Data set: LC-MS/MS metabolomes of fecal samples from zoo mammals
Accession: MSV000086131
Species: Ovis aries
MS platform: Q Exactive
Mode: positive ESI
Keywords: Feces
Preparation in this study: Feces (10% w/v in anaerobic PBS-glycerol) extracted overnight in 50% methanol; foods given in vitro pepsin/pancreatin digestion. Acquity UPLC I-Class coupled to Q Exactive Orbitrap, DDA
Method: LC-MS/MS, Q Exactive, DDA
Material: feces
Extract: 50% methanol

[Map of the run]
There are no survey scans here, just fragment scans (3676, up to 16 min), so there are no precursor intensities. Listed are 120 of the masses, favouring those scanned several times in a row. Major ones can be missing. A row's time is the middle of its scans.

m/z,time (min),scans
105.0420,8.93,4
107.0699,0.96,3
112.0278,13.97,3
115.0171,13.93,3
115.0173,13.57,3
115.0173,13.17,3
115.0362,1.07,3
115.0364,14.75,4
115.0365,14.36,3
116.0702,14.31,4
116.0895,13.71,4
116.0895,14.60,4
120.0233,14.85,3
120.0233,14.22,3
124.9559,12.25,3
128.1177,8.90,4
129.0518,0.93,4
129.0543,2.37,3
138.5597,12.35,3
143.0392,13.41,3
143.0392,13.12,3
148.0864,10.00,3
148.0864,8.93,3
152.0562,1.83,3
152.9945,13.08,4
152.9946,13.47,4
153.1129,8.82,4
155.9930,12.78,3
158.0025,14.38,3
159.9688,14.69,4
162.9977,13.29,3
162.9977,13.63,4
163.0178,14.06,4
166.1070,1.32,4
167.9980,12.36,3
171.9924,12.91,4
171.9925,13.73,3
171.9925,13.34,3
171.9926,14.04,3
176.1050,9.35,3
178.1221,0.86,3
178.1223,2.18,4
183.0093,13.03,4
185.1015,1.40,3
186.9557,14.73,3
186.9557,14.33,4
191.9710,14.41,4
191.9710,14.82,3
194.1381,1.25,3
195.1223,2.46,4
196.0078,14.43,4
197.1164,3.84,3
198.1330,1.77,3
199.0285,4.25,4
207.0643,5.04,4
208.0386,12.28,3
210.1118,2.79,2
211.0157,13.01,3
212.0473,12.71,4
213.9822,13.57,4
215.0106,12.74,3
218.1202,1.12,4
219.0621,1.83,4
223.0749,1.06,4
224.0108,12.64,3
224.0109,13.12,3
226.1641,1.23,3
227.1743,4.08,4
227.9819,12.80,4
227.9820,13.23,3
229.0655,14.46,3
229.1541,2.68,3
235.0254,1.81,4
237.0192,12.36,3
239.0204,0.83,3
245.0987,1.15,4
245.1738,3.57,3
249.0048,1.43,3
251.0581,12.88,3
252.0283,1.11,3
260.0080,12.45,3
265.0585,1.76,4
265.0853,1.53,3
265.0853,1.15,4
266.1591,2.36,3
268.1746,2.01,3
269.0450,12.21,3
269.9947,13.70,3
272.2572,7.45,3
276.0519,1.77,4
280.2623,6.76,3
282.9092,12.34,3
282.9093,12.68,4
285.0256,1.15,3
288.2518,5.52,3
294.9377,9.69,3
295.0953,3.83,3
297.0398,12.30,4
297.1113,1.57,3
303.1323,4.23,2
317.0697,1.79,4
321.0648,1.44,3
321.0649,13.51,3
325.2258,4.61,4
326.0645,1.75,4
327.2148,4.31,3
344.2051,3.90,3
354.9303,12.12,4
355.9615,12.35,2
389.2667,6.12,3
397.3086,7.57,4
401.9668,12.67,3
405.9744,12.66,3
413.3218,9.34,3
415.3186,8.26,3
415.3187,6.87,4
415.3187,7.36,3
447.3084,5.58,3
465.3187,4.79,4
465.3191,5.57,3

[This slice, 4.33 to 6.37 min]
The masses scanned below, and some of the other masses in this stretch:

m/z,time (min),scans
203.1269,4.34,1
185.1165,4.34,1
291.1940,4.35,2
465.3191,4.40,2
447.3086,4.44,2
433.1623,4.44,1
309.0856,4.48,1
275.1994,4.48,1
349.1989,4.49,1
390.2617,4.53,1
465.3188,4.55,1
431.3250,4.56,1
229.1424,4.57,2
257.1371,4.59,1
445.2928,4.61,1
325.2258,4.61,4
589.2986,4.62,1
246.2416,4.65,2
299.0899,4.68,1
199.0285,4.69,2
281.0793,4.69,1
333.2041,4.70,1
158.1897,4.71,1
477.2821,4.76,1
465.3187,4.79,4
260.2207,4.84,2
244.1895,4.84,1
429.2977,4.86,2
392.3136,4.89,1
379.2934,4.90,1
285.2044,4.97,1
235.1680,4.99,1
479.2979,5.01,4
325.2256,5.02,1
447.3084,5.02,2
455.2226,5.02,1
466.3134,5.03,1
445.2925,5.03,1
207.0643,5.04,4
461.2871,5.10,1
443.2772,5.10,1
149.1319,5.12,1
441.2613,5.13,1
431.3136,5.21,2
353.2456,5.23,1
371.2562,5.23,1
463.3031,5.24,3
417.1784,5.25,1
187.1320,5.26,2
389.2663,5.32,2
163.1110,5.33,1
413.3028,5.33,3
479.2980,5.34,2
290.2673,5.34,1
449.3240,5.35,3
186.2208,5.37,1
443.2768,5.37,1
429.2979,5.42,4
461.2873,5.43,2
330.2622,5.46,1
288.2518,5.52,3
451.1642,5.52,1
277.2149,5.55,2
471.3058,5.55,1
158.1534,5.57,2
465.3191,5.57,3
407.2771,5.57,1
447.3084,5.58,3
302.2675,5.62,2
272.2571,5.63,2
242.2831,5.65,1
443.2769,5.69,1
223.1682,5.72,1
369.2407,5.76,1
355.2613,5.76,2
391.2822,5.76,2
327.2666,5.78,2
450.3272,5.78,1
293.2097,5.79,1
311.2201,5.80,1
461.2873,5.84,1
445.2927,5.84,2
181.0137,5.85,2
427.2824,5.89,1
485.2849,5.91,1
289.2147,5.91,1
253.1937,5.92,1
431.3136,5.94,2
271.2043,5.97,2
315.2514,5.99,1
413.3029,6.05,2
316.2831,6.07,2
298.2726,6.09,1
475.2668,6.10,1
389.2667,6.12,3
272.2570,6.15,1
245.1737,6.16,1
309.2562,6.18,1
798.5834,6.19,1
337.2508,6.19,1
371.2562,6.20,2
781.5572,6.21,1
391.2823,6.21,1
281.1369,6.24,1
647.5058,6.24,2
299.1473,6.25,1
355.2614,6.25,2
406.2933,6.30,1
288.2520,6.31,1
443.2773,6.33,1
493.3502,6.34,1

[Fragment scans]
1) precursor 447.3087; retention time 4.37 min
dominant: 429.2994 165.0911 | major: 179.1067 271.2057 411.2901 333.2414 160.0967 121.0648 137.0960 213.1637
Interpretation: Ion formula C27H43O5+; adduct and structure open.
Peak formulas, by exact mass: 121.0648 C8H9O+; 137.0960 C9H13O+; 165.0911 C10H13O2+; 179.1067 C11H15O2+; 213.1637 C16H21+; 271.2057 C19H27O+; 333.2414 C21H33O3+; 411.2901 C27H39O3+; 429.2994 C27H41O4+

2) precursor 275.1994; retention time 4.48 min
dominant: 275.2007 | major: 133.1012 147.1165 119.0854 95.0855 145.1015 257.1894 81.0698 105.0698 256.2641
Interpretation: Ion formula C18H27O2+; adduct and structure open. Class: Fatty Acyls.
Peak formulas, by exact mass: 81.0698 C6H9+; 95.0855 C7H11+; 105.0698 C8H9+; 119.0854 C9H11+; 133.1012 C10H13+; 145.1015 C11H13+; 147.1165 C11H15+; 257.1894 C18H25O+; 275.2007 precursor

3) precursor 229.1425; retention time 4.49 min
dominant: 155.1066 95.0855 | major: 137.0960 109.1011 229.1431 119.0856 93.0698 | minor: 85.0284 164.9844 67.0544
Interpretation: Likely formula C12H20O4 ([M+H]+, ion C12H21O4+).
Peak formulas, by exact mass: 67.0544 C5H7+; 85.0284 C4H5O2+; 93.0698 C7H9+; 95.0855 C7H11+; 109.1011 C8H13+; 119.0856 C9H11+; 137.0960 C9H13O+; 155.1066 C9H15O2+; 229.1431 precursor

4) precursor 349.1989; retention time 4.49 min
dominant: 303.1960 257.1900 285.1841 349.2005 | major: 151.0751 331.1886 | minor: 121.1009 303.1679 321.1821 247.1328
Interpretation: Likely formula C20H28O5 ([M+H]+, ion C20H29O5+).
Ranked candidates for C20H28O5 [M+H]+: Gibberellin A53, C=C1CC23CC1(O)CCC2C1(C)CCCC(C)(C(=O)O)C1C3C(=O)O: 14%; C=C1C(=O)OC23CCC4C(C)(C(=O)O)CCCC4(C)C2CCC1(O)C3: 9%; other: 77%
Peak formulas, by exact mass: 121.1009 C9H13+; 151.0751 C9H11O2+; 247.1328 C15H19O3+; 257.1900 C18H25O+; 285.1841 C19H25O2+; 303.1960 C19H27O3+; 349.2005 precursor

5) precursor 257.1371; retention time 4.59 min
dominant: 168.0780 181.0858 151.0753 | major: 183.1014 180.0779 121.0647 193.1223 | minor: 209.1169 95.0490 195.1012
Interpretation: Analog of Guaifenesin (COc1ccccc1OCC(O)CO); mass difference +58.0419, +C3H6O. 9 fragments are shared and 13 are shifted. So [M+H]+ of C13H20O5. Treat the relationship as a lead only.
Peak formulas, by exact mass: 95.0490 C6H7O+; 121.0647 C8H9O+; 151.0753 C9H11O2+; 168.0780 C9H12O3+•; 180.0779 C10H12O3+•; 181.0858 C10H13O3+; 183.1014 C10H15O3+; 193.1223 C12H17O2+; 195.1012 C11H15O3+; 209.1169 C12H17O3+

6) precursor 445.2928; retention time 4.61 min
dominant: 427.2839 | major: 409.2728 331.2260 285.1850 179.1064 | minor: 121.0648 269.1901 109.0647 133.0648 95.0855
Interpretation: Ion formula C27H41O5+; adduct and structure open.
Peak formulas, by exact mass: 95.0855 C7H11+; 109.0647 C7H9O+; 121.0648 C8H9O+; 133.0648 C9H9O+; 179.1064 C11H15O2+; 269.1901 C19H25O+; 285.1850 C19H25O2+; 331.2260 C21H31O3+; 409.2728 C27H37O3+; 427.2839 C27H39O4+

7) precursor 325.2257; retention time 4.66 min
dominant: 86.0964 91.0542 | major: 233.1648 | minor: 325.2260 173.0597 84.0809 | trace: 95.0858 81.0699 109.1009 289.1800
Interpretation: Ion formula C21H29N2O+; adduct and structure open.
Peak formulas, by exact mass: 84.0809 C5H10N+; 86.0964 C5H12N+; 91.0542 C7H7+; 233.1648 C14H21N2O+; 325.2260 precursor

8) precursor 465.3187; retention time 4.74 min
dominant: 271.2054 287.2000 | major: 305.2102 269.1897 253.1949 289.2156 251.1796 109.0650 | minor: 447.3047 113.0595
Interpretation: Ion formula C27H45O6+; adduct and structure open. Class: Steroids and steroid derivatives.
Peak formulas, by exact mass: 109.0650 C7H9O+; 113.0595 C6H9O2+; 251.1796 C19H23+; 253.1949 C19H25+; 271.2054 C19H27O+; 287.2000 C19H27O2+; 289.2156 C19H29O2+; 305.2102 C19H29O3+

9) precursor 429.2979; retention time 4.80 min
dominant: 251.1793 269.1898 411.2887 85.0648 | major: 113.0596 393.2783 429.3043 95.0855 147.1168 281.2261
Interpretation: Ion formula C27H41O4+; adduct and structure open.
Peak formulas, by exact mass: 85.0648 C5H9O+; 95.0855 C7H11+; 113.0596 C6H9O2+; 147.1168 C11H15+; 251.1793 C19H23+; 269.1898 C19H25O+; 281.2261 C21H29+; 393.2783 C27H37O2+; 411.2887 C27H39O3+; 429.3043 precursor

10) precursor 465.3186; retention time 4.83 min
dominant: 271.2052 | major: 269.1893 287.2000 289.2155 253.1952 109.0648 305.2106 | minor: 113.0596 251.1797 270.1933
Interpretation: Likely formula C27H44O6 ([M+H]+, ion C27H45O6+).
Peak formulas, by exact mass: 109.0648 C7H9O+; 113.0596 C6H9O2+; 251.1797 C19H23+; 253.1952 C19H25+; 271.2052 C19H27O+; 287.2000 C19H27O2+; 289.2155 C19H29O2+; 305.2106 C19H29O3+

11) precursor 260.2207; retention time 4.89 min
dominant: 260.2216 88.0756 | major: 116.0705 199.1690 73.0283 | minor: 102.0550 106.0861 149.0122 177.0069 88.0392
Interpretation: Likely formula C14H29NO3 ([M+H]+, ion C14H30NO3+).
Ranked candidates for C14H29NO3 [M+H]+: N,N-bis(2-hydroxyethyl)decanamide, CCCCCCCCCC(=O)N(CCO)CCO: 41%; other: 59%
Peak formulas, by exact mass: 73.0283 C3H5O2+; 88.0392 C3H6NO2+; 88.0756 C4H10NO+; 102.0550 C4H8NO2+; 106.0861 C4H12NO2+; 116.0705 C5H10NO2+; 199.1690 C12H23O2+; 260.2216 precursor

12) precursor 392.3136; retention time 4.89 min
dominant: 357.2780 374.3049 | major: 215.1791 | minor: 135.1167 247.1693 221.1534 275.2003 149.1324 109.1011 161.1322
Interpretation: Tentatively CC(CCC(=O)O)C1CCC2C3C(O)CC4CC(N)CCC4(C)C3CCC12C or a related isomer (C24H41NO3, [M+H]+). Class: Steroids and steroid derivatives.
Ranked candidates for C24H41NO3 [M+H]+: CC(CCC(=O)O)C1CCC2C3C(O)CC4CC(N)CCC4(C)C3CCC12C: 10%; CC(CCC(=O)O)C1CCC2C3CCC4CC(N)CCC4(C)C3CC(O)C12C: 8%; other: 82%
Peak formulas, by exact mass: 109.1011 C8H13+; 135.1167 C10H15+; 149.1324 C11H17+; 161.1322 C12H17+; 215.1791 C16H23+; 221.1534 C14H21O2+; 247.1693 C16H23O2+; 275.2003 C18H27O2+; 357.2780 C24H37O2+; 374.3049 C24H40NO2+

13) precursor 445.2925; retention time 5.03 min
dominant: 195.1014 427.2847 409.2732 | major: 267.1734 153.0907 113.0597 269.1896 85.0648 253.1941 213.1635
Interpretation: Ion formula C27H41O5+; adduct and structure open. Class: Steroids and steroid derivatives.
Peak formulas, by exact mass: 85.0648 C5H9O+; 113.0597 C6H9O2+; 153.0907 C9H13O2+; 195.1014 C11H15O3+; 213.1635 C16H21+; 253.1941 C19H25+; 267.1734 C19H23O+; 269.1896 C19H25O+; 409.2732 C27H37O3+; 427.2847 C27H39O4+

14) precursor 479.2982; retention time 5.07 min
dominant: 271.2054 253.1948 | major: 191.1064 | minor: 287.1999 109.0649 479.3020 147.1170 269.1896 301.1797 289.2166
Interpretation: Ion formula C27H43O7+; adduct and structure open.
Peak formulas, by exact mass: 109.0649 C7H9O+; 147.1170 C11H15+; 191.1064 C12H15O2+; 253.1948 C19H25+; 269.1896 C19H25O+; 271.2054 C19H27O+; 287.1999 C19H27O2+; 289.2166 C19H29O2+; 301.1797 C19H25O3+; 479.3020 precursor

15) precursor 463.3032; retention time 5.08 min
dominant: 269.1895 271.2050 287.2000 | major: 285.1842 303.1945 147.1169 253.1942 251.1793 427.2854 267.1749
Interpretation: Ion formula C27H43O6+; adduct and structure open.
Peak formulas, by exact mass: 147.1169 C11H15+; 251.1793 C19H23+; 253.1942 C19H25+; 269.1895 C19H25O+; 271.2050 C19H27O+; 285.1842 C19H25O2+; 287.2000 C19H27O2+; 303.1945 C19H27O3+; 427.2854 C27H39O4+

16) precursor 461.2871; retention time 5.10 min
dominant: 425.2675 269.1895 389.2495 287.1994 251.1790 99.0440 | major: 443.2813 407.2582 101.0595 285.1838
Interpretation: Ion formula C27H41O6+; adduct and structure open. Class: Steroids and steroid derivatives.
Peak formulas, by exact mass: 99.0440 C5H7O2+; 101.0595 C5H9O2+; 251.1790 C19H23+; 269.1895 C19H25O+; 285.1838 C19H25O2+; 287.1994 C19H27O2+; 407.2582 C27H35O3+; 425.2675 C27H37O4+

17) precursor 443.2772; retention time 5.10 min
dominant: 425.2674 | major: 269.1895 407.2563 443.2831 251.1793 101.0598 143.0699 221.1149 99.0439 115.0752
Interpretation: Ion formula C27H39O5+; adduct and structure open. Class: Steroids and steroid derivatives.
Peak formulas, by exact mass: 99.0439 C5H7O2+; 101.0598 C5H9O2+; 115.0752 C6H11O2+; 143.0699 C7H11O3+; 251.1793 C19H23+; 269.1895 C19H25O+; 407.2563 C27H35O3+; 425.2674 C27H37O4+; 443.2831 precursor

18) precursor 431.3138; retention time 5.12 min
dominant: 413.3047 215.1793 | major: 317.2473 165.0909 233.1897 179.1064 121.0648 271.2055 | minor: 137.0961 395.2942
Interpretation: Ion formula C27H43O4+; adduct and structure open.
Peak formulas, by exact mass: 121.0648 C8H9O+; 137.0961 C9H13O+; 165.0909 C10H13O2+; 179.1064 C11H15O2+; 215.1793 C16H23+; 233.1897 C16H25O+; 271.2055 C19H27O+; 317.2473 C21H33O2+; 395.2942 C27H39O2+; 413.3047 C27H41O3+

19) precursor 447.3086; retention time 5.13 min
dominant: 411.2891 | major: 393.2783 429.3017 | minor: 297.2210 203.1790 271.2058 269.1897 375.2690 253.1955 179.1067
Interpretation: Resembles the [M+H]+ spectrum of Nor-3k, 7a-COOH (CC(CC(=O)O)C1CCC2C3C(O)CC4CC(=O)CCC4(C)C3CCC12C, m/z 377.2686); the precursor differs by +C4H6O. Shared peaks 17, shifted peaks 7. Formula C27H42O5, [M+H]+. The scaffold is a hypothesis.
Peak formulas, by exact mass: 253.1955 C19H25+; 269.1897 C19H25O+; 271.2058 C19H27O+; 297.2210 C21H29O+; 375.2690 C27H35O+; 393.2783 C27H37O2+; 411.2891 C27H39O3+

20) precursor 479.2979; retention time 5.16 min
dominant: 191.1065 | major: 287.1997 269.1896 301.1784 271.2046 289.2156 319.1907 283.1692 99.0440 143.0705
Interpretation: Ion formula C27H43O7+; adduct and structure open.
Peak formulas, by exact mass: 99.0440 C5H7O2+; 143.0705 C7H11O3+; 191.1065 C12H15O2+; 269.1896 C19H25O+; 271.2046 C19H27O+; 287.1997 C19H27O2+; 289.2156 C19H29O2+; 301.1784 C19H25O3+; 319.1907 C19H27O4+

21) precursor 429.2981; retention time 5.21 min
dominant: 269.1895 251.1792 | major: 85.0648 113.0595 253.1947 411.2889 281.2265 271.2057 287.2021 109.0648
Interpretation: Ion formula C27H41O4+; adduct and structure open. Class: Steroids and steroid derivatives.
Peak formulas, by exact mass: 85.0648 C5H9O+; 109.0648 C7H9O+; 113.0595 C6H9O2+; 251.1792 C19H23+; 253.1947 C19H25+; 269.1895 C19H25O+; 271.2057 C19H27O+; 281.2265 C21H29+; 411.2889 C27H39O3+

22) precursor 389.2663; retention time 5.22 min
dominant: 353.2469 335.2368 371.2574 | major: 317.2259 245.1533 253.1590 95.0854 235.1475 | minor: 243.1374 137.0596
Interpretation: Ion formula C24H37O4+; adduct and structure open. Class: Steroids and steroid derivatives.
Peak formulas, by exact mass: 95.0854 C7H11+; 137.0596 C8H9O2+; 243.1374 C16H19O2+; 245.1533 C16H21O2+; 317.2259 C24H29+; 335.2368 C24H31O+; 353.2469 C24H33O2+; 371.2574 C24H35O3+

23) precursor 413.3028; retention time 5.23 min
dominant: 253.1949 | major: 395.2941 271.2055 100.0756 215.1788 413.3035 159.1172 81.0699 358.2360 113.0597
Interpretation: Ion formula C27H41O3+; adduct and structure open.
Peak formulas, by exact mass: 81.0699 C6H9+; 113.0597 C6H9O2+; 159.1172 C12H15+; 215.1788 C16H23+; 253.1949 C19H25+; 271.2055 C19H27O+; 395.2941 C27H39O2+; 413.3035 precursor

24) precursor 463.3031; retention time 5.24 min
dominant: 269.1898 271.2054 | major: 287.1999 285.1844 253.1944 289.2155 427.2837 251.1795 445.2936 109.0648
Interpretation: Ion formula C27H43O6+; adduct and structure open.
Peak formulas, by exact mass: 109.0648 C7H9O+; 251.1795 C19H23+; 253.1944 C19H25+; 269.1898 C19H25O+; 271.2054 C19H27O+; 285.1844 C19H25O2+; 287.1999 C19H27O2+; 289.2155 C19H29O2+; 427.2837 C27H39O4+; 445.2936 C27H41O5+

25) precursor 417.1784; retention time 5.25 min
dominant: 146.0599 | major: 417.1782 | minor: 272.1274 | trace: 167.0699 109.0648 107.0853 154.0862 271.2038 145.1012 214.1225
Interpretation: Tentative formulas, best first: C25H25N2O4+, score 0.23. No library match.

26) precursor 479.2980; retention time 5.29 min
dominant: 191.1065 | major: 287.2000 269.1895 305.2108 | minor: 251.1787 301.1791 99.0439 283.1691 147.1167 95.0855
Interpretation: Ion formula C27H43O7+; adduct and structure open. Class: Steroids and steroid derivatives.
Peak formulas, by exact mass: 95.0855 C7H11+; 99.0439 C5H7O2+; 147.1167 C11H15+; 191.1065 C12H15O2+; 251.1787 C19H23+; 269.1895 C19H25O+; 287.2000 C19H27O2+; 301.1791 C19H25O3+; 305.2108 C19H29O3+

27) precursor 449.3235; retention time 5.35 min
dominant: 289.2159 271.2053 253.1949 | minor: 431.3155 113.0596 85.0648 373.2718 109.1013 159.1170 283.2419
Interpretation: Likely formula C27H44O5 ([M+H]+, ion C27H45O5+). Class: Steroids and steroid derivatives.
Peak formulas, by exact mass: 85.0648 C5H9O+; 109.1013 C8H13+; 113.0596 C6H9O2+; 159.1170 C12H15+; 271.2053 C19H27O+; 283.2419 C21H31+; 289.2159 C19H29O2+; 431.3155 C27H43O4+

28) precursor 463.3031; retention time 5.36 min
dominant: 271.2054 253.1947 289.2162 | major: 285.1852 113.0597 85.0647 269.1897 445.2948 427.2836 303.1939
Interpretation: Ion formula C27H43O6+; adduct and structure open.
Peak formulas, by exact mass: 85.0647 C5H9O+; 113.0597 C6H9O2+; 253.1947 C19H25+; 269.1897 C19H25O+; 271.2054 C19H27O+; 285.1852 C19H25O2+; 289.2162 C19H29O2+; 427.2836 C27H39O4+; 445.2948 C27H41O5+

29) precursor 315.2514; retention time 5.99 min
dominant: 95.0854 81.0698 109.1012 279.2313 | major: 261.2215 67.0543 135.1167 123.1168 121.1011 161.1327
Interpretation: Likely formula C18H34O4 ([M+H]+, ion C18H35O4+).
Ranked candidates for C18H34O4 [M+H]+: 18-hydroxy-(9,10)-epoxy-octadecanoate, O=C(O)CCCCCCCC1OC1CCCCCCCCO: 10%; other: 90%
Peak formulas, by exact mass: 67.0543 C5H7+; 81.0698 C6H9+; 95.0854 C7H11+; 109.1012 C8H13+; 121.1011 C9H13+; 123.1168 C9H15+; 135.1167 C10H15+; 161.1327 C12H17+; 261.2215 C18H29O+; 279.2313 C18H31O2+

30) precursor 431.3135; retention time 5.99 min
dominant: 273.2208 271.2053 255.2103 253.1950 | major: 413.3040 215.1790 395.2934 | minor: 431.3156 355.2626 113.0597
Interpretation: Ion formula C27H43O4+; adduct and structure open.
Peak formulas, by exact mass: 113.0597 C6H9O2+; 215.1790 C16H23+; 253.1950 C19H25+; 255.2103 C19H27+; 271.2053 C19H27O+; 273.2208 C19H29O+; 355.2626 C24H35O2+; 395.2934 C27H39O2+; 413.3040 C27H41O3+; 431.3156 precursor

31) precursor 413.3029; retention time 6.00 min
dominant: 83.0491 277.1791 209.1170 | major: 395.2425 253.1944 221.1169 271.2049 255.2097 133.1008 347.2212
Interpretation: Ion formula C27H41O3+; adduct and structure open. Class: Steroids and steroid derivatives.
Peak formulas, by exact mass: 83.0491 C5H7O+; 133.1008 C10H13+; 209.1170 C12H17O3+; 221.1169 C13H17O3+; 253.1944 C19H25+; 255.2097 C19H27+; 271.2049 C19H27O+; 277.1791 C17H25O3+

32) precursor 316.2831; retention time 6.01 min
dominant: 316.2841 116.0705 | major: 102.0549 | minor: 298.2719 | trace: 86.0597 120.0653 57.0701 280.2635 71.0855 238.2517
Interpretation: Ion formula C18H38NO3+; adduct and structure open.
Peak formulas, by exact mass: 102.0549 C4H8NO2+; 116.0705 C5H10NO2+; 316.2841 precursor

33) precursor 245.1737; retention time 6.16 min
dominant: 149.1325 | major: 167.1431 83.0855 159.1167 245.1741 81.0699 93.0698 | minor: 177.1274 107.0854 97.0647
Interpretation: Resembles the [M+H]+ spectrum of Dodecanedioic acid (O=C(O)CCCCCCCCCCC(=O)O, m/z 231.1591); the precursor differs by +CH2. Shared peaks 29, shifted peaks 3. Ion C13H25O4+, neutral C13H24O4. Likely change: one more CH2 (methylated form or homolog). Treat the relationship as a lead only.
Peak formulas, by exact mass: 81.0699 C6H9+; 83.0855 C6H11+; 93.0698 C7H9+; 97.0647 C6H9O+; 107.0854 C8H11+; 149.1325 C11H17+; 159.1167 C12H15+; 167.1431 C11H19O+; 177.1274 C12H17O+; 245.1741 precursor

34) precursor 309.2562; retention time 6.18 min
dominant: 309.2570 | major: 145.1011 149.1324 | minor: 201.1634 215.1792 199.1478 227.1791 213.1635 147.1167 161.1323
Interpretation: Ion formula C23H33+; adduct and structure open. Possibly formed in the source.
Peak formulas, by exact mass: 145.1011 C11H13+; 147.1167 C11H15+; 149.1324 C11H17+; 161.1323 C12H17+; 199.1478 C15H19+; 201.1634 C15H21+; 213.1635 C16H21+; 215.1792 C16H23+; 227.1791 C17H23+; 309.2570 precursor

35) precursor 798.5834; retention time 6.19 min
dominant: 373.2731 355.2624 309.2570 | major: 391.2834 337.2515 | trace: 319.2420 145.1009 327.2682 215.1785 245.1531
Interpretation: [2M+NH4]+ of C24H38O4; probably 12-Ketolithocholic acid, CC(CCC(=O)O)C1CCC2C3CCC4CC(O)CCC4(C)C3CC(=O)C12C or a near isomer. Class: Steroids and steroid derivatives. This ion alone may not settle the call.
Peak formulas, by exact mass: 309.2570 C23H33+; 337.2515 C24H33O+; 355.2624 C24H35O2+; 373.2731 C24H37O3+; 391.2834 C24H39O4+

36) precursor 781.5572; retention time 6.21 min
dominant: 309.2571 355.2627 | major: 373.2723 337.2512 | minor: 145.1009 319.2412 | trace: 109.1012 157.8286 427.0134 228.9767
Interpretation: Comes out with scan 35, and together they fit one molecule, C24H38O4, as [2M+NH4]+ there and [2M+H]+ here. The ion is then C48H77O8+.
Peak formulas, by exact mass: 145.1009 C11H13+; 309.2571 C23H33+; 319.2412 C24H31+; 337.2512 C24H33O+; 355.2627 C24H35O2+; 373.2723 C24H37O3+

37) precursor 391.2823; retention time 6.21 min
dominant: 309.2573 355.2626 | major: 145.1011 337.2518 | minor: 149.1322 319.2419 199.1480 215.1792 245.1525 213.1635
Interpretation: Elutes with scan 35, and together they fit one molecule, C24H38O4, as [2M+NH4]+ there and [M+H]+ here. 12-Ketolithocholic acid, C24H38O4, [M+H]+, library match (level 2). SMILES O=C(O)CCC(C)C1CCC2C3CCC4CC(O)CCC4(C)C3CC(=O)C12C.
Peak formulas, by exact mass: 145.1011 C11H13+; 149.1322 C11H17+; 199.1480 C15H19+; 213.1635 C16H21+; 215.1792 C16H23+; 245.1525 C16H21O2+; 309.2573 C23H33+; 319.2419 C24H31+; 337.2518 C24H33O+; 355.2626 C24H35O2+

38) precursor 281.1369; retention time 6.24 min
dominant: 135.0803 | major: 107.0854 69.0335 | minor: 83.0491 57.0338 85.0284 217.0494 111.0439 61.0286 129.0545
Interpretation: Ion formula C15H21O5+; adduct and structure open.
Ranked candidates for C15H22O6 [M+H-H2O]+: Cc1ccc(C2OC(CO)C(O)C(C(O)CO)O2)cc1C: 27%; Cc1ccc(C2OCC(O)C(C(O)C(O)CO)O2)cc1C: 9%; Cc1ccc(C2OCC(O)C(C(O)C(O)CO)O2)c(C)c1: 7%; other: 57%
Peak formulas, by exact mass: 57.0338 C3H5O+; 61.0286 C2H5O2+; 69.0335 C4H5O+; 83.0491 C5H7O+; 85.0284 C4H5O2+; 107.0854 C8H11+; 111.0439 C6H7O2+; 129.0545 C6H9O3+; 135.0803 C9H11O+

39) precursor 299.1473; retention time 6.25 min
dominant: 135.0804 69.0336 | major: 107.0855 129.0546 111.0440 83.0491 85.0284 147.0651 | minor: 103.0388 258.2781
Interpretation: Likely formula C15H22O6 ([M+H]+, ion C15H23O6+).
Ranked candidates for C15H22O6 [M+H]+: Cc1ccc(C2OCC(O)C(C(O)C(O)CO)O2)cc1C: 14%; Cc1ccc(C2OC(CO)C(O)C(C(O)CO)O2)cc1C: 11%; Cc1ccc(C2OCC(O)C(C(O)C(O)CO)O2)c(C)c1: 5%; other: 70%
Peak formulas, by exact mass: 69.0336 C4H5O+; 83.0491 C5H7O+; 85.0284 C4H5O2+; 103.0388 C4H7O3+; 107.0855 C8H11+; 111.0440 C6H7O2+; 129.0546 C6H9O3+; 135.0804 C9H11O+; 147.0651 C6H11O4+

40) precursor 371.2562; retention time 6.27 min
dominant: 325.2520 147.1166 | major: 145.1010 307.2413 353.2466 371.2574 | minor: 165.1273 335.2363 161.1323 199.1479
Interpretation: Ion formula C24H35O3+; adduct and structure open. Possibly formed in the source.
Peak formulas, by exact mass: 145.1010 C11H13+; 147.1166 C11H15+; 161.1323 C12H17+; 165.1273 C11H17O+; 199.1479 C15H19+; 307.2413 C23H31+; 325.2520 C23H33O+; 335.2363 C24H31O+; 353.2466 C24H33O2+; 371.2574 precursor

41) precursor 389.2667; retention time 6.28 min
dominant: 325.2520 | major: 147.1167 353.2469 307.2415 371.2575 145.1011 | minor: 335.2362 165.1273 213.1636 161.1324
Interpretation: Ion formula C24H37O4+; adduct and structure open. Class: Steroids and steroid derivatives.
Peak formulas, by exact mass: 145.1011 C11H13+; 147.1167 C11H15+; 161.1324 C12H17+; 165.1273 C11H17O+; 213.1636 C16H21+; 307.2415 C23H31+; 325.2520 C23H33O+; 335.2362 C24H31O+; 353.2469 C24H33O2+; 371.2575 C24H35O3+

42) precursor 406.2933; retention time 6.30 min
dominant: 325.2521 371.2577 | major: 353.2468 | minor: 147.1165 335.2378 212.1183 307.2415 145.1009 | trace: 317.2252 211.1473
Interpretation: Ion formula C24H40NO4+; adduct and structure open. Class: Steroids and steroid derivatives.
Peak formulas, by exact mass: 145.1009 C11H13+; 147.1165 C11H15+; 307.2415 C23H31+; 325.2521 C23H33O+; 335.2378 C24H31O+; 353.2468 C24H33O2+; 371.2577 C24H35O3+

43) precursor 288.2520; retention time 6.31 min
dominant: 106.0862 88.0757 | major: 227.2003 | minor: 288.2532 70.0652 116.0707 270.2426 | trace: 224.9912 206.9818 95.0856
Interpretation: [M+H]+ of Lauryl diethanolamide (C16H33NO3); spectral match. CCCCCCCCCCCC(=O)N(CCO)CCO The spectrum does not place double bonds or branches.
Peak formulas, by exact mass: 70.0652 C4H8N+; 88.0757 C4H10NO+; 95.0856 C7H11+; 106.0862 C4H12NO2+; 227.2003 C14H27O2+; 270.2426 C16H32NO2+; 288.2532 precursor

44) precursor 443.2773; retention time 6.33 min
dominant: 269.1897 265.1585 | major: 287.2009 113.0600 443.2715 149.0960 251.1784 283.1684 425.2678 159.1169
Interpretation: Ion formula C27H39O5+; adduct and structure open.
Peak formulas, by exact mass: 113.0600 C6H9O2+; 149.0960 C10H13O+; 159.1169 C12H15+; 251.1784 C19H23+; 265.1585 C19H21O+; 269.1897 C19H25O+; 283.1684 C19H23O2+; 287.2009 C19H27O2+; 425.2678 C27H37O4+

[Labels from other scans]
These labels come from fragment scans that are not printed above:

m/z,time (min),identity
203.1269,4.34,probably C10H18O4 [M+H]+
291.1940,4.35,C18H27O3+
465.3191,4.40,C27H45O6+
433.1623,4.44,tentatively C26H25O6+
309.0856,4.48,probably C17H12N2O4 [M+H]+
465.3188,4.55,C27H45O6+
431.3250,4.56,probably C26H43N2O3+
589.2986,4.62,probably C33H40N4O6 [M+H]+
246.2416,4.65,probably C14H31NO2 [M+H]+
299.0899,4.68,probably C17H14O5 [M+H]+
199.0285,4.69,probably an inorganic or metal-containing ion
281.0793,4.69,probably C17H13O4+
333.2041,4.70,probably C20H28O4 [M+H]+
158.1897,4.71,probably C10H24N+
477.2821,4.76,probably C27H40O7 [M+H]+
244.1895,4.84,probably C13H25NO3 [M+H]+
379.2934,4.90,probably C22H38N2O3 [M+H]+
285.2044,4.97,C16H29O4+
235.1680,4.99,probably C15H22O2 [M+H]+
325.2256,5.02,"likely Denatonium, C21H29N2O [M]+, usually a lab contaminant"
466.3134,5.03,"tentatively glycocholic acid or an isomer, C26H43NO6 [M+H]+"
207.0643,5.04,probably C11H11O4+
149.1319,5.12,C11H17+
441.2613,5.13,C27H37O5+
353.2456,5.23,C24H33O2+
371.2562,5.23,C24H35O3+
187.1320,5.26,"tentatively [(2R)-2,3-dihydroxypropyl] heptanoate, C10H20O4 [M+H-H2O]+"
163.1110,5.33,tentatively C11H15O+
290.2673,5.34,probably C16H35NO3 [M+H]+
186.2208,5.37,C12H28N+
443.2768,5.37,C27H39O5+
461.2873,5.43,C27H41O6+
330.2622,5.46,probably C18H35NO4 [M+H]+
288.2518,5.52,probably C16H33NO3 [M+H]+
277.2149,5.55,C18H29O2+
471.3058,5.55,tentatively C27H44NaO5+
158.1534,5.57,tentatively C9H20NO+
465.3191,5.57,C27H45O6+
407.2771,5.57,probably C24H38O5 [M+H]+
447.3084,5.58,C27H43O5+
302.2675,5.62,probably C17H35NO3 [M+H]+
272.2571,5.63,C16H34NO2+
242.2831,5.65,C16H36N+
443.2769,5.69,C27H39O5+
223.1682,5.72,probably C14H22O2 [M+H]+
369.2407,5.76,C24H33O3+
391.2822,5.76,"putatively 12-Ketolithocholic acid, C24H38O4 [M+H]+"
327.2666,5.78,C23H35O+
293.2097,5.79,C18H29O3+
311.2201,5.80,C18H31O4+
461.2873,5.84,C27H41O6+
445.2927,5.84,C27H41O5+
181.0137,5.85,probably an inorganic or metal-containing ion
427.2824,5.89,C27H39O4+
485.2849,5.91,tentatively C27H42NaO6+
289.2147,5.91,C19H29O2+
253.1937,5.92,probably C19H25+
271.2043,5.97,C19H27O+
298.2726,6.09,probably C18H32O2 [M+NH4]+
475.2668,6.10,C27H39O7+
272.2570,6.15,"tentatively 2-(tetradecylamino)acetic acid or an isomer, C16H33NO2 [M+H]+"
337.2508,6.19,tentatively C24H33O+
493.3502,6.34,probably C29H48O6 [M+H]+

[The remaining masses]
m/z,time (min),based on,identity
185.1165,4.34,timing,probably [M+H-H2O]+ of the molecule that gives 203.1269 (C10H18O4)
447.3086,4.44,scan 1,C27H43O5+
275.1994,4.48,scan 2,C18H27O2+
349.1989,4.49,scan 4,probably C20H28O5 [M+H]+
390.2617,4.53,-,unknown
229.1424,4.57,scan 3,probably C12H20O4 [M+H]+
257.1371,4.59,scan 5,probably C13H20O5 [M+H]+
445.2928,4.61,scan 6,C27H41O5+
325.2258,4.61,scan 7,C21H29N2O+
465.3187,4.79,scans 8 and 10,probably C27H44O6 [M+H]+
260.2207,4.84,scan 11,probably C14H29NO3 [M+H]+
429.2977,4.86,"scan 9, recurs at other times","C27H41O4+ (perhaps background, or a peak's tail)"
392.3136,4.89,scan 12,"tentatively CC(CCC(=O)O)C1CCC2C3C(O)CC4CC(N)CCC4(C)C3CCC12C or an isomer, C24H41NO3 [M+H]+"
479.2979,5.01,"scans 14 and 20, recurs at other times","C27H43O7+ (perhaps background, or a peak's tail)"
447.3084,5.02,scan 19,probably C27H42O5 [M+H]+
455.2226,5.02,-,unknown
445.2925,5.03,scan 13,C27H41O5+
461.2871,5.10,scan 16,C27H41O6+
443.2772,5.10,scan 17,C27H39O5+
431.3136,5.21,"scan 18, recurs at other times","C27H43O4+ (perhaps background, or a peak's tail)"
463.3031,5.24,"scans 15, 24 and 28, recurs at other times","C27H43O6+ (perhaps background, or a peak's tail)"
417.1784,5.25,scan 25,unknown
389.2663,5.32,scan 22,C24H37O4+
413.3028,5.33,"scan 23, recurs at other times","C27H41O3+ (perhaps background, or a peak's tail)"
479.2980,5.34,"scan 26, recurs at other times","C27H43O7+ (perhaps background, or a peak's tail)"
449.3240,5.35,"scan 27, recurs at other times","probably C27H44O5 [M+H]+ (perhaps background, or a peak's tail)"
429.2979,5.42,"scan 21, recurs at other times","C27H41O4+ (perhaps background, or a peak's tail)"
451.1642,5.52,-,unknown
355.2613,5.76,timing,probably [M+H-2H2O]+ of the molecule that gives 391.2822 (putatively 12-Ketolithocholic acid)
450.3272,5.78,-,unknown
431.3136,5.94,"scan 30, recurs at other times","C27H43O4+ (perhaps background, or a peak's tail)"
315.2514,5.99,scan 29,probably C18H34O4 [M+H]+
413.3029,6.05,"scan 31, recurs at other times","C27H41O3+ (perhaps background, or a peak's tail)"
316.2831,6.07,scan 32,C18H38NO3+
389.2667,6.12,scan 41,C24H37O4+
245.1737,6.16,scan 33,probably C13H24O4 [M+H]+
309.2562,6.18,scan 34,probably C23H33+
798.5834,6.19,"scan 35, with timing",probably [2M+NH4]+ of the molecule that gives 391.2823 (putatively 12-Ketolithocholic acid)
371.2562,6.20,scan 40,C24H35O3+
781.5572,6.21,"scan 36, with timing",probably [2M+H]+ of the molecule that gives 391.2823 (putatively 12-Ketolithocholic acid)
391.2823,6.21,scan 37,"putatively 12-Ketolithocholic acid, C24H38O4 [M+H]+"
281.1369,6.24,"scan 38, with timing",probably [M+H-H2O]+ of the molecule that gives 299.1473 (C15H22O6)
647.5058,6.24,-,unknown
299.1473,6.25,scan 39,probably C15H22O6 [M+H]+
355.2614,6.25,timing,probably [M+H-2H2O]+ of the molecule that gives 391.2823 (putatively 12-Ketolithocholic acid)
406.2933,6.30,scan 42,C24H40NO4+
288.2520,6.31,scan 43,"putatively Lauryl diethanolamide or an isomer, C16H33NO3 [M+H]+, usually a lab contaminant"
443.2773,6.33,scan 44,C27H39O5+

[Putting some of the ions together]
- At 4.34 min, 2 masses probably come from one molecule, C10H18O4: 203.1269 [M+H]+ and 185.1165 [M+H-H2O]+.
- At 5.76 min, 2 masses probably come from one molecule, putatively 12-Ketolithocholic acid (C24H38O4): 391.2822 [M+H]+ and 355.2613 [M+H-2H2O]+.
- At 6.21 min, 4 masses probably come from one molecule, putatively 12-Ketolithocholic acid (C24H38O4): 391.2823 [M+H]+, 355.2614 [M+H-2H2O]+, 781.5572 [2M+H]+ and 798.5834 [2M+NH4]+.
- At 6.25 min, 2 masses probably come from one molecule, C15H22O6: 299.1473 [M+H]+ and 281.1369 [M+H-H2O]+.